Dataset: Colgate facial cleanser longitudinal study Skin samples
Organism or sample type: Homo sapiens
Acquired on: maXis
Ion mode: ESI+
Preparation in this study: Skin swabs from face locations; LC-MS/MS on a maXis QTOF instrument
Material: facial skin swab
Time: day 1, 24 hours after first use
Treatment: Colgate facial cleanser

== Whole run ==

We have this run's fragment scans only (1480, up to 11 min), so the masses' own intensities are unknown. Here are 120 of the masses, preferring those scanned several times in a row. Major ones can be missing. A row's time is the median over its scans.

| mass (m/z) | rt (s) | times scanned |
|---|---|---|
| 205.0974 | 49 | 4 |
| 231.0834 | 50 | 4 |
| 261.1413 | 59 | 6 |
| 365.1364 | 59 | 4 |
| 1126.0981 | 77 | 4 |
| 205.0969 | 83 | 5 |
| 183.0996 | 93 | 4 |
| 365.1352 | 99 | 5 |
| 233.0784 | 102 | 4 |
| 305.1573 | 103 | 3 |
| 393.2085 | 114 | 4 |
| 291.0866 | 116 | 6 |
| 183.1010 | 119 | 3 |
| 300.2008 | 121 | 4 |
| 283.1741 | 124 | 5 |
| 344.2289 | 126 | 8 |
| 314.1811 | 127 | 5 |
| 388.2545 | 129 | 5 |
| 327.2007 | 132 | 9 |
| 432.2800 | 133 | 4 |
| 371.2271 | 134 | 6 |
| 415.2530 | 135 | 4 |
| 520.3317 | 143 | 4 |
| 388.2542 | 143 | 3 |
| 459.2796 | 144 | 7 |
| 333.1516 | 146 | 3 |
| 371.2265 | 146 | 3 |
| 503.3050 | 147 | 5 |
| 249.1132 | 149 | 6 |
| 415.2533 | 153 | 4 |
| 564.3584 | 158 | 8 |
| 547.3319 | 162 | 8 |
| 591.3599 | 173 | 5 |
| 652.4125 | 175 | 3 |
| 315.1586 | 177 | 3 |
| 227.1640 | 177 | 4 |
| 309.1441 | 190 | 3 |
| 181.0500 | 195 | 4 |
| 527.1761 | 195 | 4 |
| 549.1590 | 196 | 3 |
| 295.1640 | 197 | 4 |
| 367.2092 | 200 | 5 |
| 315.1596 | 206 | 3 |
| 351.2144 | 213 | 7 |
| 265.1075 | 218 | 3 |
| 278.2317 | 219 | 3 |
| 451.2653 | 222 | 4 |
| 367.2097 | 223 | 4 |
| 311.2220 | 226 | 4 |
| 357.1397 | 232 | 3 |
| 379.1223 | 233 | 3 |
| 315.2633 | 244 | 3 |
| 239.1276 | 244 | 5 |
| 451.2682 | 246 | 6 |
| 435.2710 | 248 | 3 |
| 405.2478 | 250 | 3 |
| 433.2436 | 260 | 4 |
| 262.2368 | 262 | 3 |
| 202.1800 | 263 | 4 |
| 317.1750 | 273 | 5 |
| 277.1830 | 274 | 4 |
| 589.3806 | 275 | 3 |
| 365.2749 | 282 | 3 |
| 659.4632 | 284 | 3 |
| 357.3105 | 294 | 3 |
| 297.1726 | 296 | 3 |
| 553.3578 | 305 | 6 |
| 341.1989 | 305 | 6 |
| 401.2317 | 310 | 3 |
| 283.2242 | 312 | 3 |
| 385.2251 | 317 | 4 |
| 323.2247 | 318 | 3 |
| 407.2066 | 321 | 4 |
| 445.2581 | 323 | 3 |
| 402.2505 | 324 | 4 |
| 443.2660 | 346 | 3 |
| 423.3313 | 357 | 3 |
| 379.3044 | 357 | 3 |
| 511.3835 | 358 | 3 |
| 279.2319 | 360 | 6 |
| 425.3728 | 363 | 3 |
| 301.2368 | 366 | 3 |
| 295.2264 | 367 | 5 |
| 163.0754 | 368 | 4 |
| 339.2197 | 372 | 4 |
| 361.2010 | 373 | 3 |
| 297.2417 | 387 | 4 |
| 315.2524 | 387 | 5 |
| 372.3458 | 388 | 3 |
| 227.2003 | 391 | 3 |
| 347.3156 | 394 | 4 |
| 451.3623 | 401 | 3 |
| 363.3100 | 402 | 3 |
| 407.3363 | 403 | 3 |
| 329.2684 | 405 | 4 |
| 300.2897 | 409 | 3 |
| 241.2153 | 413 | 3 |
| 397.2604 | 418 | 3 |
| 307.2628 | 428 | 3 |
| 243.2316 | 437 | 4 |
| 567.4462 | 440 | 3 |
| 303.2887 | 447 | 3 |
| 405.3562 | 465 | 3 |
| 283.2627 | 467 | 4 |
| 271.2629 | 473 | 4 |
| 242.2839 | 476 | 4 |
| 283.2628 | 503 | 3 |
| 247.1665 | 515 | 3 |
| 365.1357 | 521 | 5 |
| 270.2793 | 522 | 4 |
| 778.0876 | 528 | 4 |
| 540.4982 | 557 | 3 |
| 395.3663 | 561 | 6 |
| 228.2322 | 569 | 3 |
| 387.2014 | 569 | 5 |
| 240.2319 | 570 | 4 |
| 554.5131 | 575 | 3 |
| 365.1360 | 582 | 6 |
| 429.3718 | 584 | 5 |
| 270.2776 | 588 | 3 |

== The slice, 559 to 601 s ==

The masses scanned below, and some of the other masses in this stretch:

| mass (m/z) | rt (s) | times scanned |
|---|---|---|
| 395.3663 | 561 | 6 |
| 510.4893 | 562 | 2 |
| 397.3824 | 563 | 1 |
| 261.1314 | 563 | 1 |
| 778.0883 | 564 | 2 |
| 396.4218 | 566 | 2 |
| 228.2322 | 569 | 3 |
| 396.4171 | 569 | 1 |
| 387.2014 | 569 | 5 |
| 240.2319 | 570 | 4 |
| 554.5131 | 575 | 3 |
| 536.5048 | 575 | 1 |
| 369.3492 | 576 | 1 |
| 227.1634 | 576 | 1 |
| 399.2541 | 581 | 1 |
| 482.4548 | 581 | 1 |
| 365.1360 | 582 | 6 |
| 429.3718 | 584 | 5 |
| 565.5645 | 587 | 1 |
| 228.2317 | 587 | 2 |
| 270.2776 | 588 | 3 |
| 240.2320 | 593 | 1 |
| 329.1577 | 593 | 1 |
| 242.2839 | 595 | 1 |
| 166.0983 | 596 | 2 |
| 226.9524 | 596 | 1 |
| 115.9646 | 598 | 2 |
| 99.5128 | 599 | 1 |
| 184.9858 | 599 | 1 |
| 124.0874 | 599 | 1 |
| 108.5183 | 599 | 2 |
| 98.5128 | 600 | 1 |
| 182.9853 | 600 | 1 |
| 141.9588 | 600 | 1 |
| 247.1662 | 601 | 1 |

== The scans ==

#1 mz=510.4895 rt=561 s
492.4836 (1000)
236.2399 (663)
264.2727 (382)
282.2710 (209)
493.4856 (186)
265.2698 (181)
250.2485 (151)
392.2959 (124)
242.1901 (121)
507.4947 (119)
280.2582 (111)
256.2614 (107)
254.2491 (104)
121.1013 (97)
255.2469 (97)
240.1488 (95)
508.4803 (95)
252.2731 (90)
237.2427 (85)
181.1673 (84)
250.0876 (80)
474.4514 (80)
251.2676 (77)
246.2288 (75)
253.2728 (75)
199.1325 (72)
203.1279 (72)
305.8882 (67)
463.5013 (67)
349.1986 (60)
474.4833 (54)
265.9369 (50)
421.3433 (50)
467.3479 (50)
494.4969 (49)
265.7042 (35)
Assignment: Best ion formula, uncertain: C32H64NO3+. Some main peaks are unassigned, so the spectrum may be mixed.

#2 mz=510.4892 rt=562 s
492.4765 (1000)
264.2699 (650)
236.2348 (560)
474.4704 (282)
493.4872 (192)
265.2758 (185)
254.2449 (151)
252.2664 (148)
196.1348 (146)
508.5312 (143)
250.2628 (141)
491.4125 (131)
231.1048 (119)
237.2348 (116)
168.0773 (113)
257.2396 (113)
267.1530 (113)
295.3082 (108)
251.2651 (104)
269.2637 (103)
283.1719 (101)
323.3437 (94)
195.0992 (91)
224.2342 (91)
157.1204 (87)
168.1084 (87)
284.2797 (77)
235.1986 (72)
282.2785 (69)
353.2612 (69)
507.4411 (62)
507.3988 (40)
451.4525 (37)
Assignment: Lipid: Cer 32:1;O2 (C32H63NO3, [M+H]+).
Fragment ions: 492.4765 C32H62NO2+ loss of H2O; 282.2785 C18H36NO+; 264.2699 C18H34N+; 252.2664 C17H34N+

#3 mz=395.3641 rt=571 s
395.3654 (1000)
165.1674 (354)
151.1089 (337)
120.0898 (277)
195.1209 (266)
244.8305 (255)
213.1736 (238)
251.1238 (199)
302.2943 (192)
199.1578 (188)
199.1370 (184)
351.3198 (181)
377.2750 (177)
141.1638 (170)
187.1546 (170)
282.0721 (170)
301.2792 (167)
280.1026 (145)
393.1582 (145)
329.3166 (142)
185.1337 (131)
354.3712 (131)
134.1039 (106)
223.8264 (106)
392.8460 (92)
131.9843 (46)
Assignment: Best ion formula, uncertain: C29H47+. This scan alone may not settle the call. Some main peaks are unassigned, so the spectrum may be mixed.

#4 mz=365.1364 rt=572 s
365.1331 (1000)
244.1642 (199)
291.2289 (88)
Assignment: Best ion formula, uncertain: C20H22NaO5+. Another ion of the same compound would help confirm this.

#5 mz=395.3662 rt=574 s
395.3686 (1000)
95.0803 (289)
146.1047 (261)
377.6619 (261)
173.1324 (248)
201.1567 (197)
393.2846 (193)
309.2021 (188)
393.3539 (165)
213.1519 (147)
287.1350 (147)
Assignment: Best ion formula, uncertain: C29H47+. This scan alone may not settle the call. Some main peaks are unassigned, so the spectrum may be mixed.

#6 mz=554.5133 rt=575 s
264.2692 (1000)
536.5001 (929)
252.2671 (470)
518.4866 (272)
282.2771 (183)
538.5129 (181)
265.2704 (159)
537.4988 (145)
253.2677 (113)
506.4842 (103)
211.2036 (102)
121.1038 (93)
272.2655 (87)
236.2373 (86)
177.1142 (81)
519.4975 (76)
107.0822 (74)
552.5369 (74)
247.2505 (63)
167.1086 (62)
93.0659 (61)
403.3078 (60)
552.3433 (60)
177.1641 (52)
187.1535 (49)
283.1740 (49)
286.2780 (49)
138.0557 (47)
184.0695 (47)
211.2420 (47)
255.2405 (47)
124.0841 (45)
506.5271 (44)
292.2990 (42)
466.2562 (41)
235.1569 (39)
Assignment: Ion C34H68NO4+, likely [M+H]+ of C34H67NO4; structure open. (p = 0.95).
Fragment ions: 536.5001 C34H66NO3+ loss of H2O; 292.2990 C20H38N+; 282.2771 C18H36NO+; 264.2692 C18H34N+; 252.2671 C17H34N+; 236.2373 C16H30N+; 211.2420 C15H31+; 211.2036 C14H27O+; 177.1641 C13H21+; 138.0557 C7H8NO2+

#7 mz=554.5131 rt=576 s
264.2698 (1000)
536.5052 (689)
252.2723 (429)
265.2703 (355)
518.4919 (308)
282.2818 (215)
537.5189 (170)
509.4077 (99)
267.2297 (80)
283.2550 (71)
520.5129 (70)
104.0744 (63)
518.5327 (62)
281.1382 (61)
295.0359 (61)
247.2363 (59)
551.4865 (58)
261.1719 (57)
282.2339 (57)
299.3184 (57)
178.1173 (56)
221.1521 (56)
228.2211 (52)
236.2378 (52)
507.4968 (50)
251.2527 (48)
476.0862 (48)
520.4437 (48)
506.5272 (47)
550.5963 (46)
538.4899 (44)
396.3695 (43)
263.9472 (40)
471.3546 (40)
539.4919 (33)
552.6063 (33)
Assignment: Probably Cer 34:1;O3, C34H67NO4, as [M+H]+. (p = 0.75).
Fragment ions: 536.5052 C34H66NO3+ loss of H2O; 518.4919 C34H64NO2+ loss of 2 H2O; 267.2297 C17H31O2+; 264.2698 C18H34N+; 236.2378 C16H30N+; 221.1521 C14H21O2+

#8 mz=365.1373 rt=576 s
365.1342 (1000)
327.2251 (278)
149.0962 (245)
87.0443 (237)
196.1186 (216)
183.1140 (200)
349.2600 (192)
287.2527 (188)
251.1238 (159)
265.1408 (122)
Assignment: Best ion formula, uncertain: C20H22NaO5+. Another ion of the same compound would help confirm this.

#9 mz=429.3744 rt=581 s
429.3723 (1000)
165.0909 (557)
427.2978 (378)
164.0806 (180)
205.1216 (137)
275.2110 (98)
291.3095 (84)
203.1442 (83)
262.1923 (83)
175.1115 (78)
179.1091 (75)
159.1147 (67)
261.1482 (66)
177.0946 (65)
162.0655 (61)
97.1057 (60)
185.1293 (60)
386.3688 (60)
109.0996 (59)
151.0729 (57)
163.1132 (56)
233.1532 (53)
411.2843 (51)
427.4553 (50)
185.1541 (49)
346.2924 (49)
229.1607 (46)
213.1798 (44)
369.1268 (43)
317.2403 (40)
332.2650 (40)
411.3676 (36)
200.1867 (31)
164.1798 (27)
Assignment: Best ion formula, uncertain: C29H49O2+.

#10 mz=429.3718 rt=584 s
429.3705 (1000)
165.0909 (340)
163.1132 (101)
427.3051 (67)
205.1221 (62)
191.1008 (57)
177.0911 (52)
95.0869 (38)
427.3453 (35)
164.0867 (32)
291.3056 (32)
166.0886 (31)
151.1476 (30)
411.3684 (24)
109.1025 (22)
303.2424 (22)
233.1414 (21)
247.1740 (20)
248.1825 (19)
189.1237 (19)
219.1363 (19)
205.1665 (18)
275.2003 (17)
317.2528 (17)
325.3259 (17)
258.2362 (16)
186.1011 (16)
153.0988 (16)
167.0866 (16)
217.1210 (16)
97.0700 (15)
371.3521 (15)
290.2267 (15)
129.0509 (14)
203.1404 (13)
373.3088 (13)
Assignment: The ion is C29H49O2+. (p = 0.99).
Fragment ions: 429.3705 C29H49O2+ (precursor); 291.3056 C21H39+; 275.2003 C18H27O2+; 219.1363 C14H19O2+; 217.1210 C14H17O2+; 205.1221 C13H17O2+; 177.0911 C11H13O2+; 167.0866 C13H11+; 165.0909 C10H13O2+; 151.1476 C11H19+

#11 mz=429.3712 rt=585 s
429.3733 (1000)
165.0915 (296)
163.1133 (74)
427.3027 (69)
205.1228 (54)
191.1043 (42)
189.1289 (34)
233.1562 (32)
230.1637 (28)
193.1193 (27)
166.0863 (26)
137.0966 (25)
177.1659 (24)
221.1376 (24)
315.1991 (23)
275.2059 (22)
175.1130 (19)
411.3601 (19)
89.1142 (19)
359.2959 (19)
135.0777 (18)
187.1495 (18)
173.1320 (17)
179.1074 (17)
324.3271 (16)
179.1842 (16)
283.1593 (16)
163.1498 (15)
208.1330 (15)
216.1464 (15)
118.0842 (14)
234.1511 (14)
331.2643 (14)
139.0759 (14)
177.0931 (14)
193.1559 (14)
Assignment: The ion is C29H49O2+. (p = 0.98).
Fragment ions: 429.3733 C29H49O2+ (precursor); 411.3601 C29H47O+ loss of H2O; 359.2959 C24H39O2+ loss of C5H10; 331.2643 C22H35O2+ loss of C7H14; 205.1228 C13H17O2+; 179.1074 C11H15O2+; 173.1320 C13H17+; 165.0915 C10H13O2+; 139.0759 C8H11O2+; 137.0966 C9H13O+

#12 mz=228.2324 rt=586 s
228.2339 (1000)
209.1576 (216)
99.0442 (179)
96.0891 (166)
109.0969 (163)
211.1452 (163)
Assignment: Best ion formula, uncertain: C14H30NO+.

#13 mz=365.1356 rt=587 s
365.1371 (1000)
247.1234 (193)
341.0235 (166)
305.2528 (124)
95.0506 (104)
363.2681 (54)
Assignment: The ion is C20H22NaO5+. Another ion of the same compound would help confirm this.

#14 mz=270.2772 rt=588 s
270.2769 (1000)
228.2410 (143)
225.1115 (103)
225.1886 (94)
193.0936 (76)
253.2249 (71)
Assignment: Best ion formula, uncertain: C17H36NO+. This scan alone may not settle the call.

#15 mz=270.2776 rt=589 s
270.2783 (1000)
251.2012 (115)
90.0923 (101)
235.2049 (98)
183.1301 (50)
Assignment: Best ion formula, uncertain: C17H36NO+.

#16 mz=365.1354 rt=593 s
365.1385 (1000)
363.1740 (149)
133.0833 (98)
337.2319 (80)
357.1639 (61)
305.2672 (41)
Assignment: Best ion formula, uncertain: C20H22NaO5+. Another ion of the same compound would help confirm this.

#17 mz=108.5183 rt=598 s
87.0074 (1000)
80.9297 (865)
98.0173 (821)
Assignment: Likely inorganic or metal-containing ion. This scan alone may not settle the call. (p = 0.77)

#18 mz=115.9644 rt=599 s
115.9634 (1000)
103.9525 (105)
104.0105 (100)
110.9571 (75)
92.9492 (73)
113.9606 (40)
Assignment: Likely inorganic or metal-containing ion. This scan alone may not settle the call. (p = 0.68)

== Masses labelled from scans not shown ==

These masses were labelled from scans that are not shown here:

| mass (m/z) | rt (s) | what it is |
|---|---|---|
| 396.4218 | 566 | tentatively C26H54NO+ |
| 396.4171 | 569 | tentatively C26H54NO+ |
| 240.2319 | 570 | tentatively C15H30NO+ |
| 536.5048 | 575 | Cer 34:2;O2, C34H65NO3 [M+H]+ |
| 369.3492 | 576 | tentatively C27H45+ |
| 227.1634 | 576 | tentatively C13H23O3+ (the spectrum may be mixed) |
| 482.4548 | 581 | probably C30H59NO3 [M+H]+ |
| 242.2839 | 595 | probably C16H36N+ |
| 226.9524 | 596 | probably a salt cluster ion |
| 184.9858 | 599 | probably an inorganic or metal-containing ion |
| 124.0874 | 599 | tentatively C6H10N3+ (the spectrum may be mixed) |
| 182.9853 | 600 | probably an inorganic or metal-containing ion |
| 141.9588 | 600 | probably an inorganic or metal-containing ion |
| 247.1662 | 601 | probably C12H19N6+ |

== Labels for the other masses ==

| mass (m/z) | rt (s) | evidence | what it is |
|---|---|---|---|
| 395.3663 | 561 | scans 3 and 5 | tentatively C29H47+ (the spectrum may be mixed) |
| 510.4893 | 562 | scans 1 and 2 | Cer 32:1;O2, C32H63NO3 [M+H]+ |
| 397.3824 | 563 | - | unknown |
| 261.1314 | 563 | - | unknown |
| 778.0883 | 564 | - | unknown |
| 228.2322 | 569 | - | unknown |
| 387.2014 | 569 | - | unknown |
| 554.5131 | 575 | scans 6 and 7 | likely Cer 34:1;O3, C34H67NO4 [M+H]+ |
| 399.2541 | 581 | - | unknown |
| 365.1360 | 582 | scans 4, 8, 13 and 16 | tentatively C20H22NaO5+ |
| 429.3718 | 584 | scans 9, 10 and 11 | tentatively C29H49O2+ |
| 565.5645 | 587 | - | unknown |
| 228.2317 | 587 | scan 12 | tentatively C14H30NO+ |
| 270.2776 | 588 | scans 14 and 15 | tentatively C17H36NO+ |
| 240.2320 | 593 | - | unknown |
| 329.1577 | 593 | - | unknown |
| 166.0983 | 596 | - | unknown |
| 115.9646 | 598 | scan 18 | probably an inorganic or metal-containing ion |
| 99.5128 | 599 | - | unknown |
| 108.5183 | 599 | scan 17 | probably an inorganic or metal-containing ion |
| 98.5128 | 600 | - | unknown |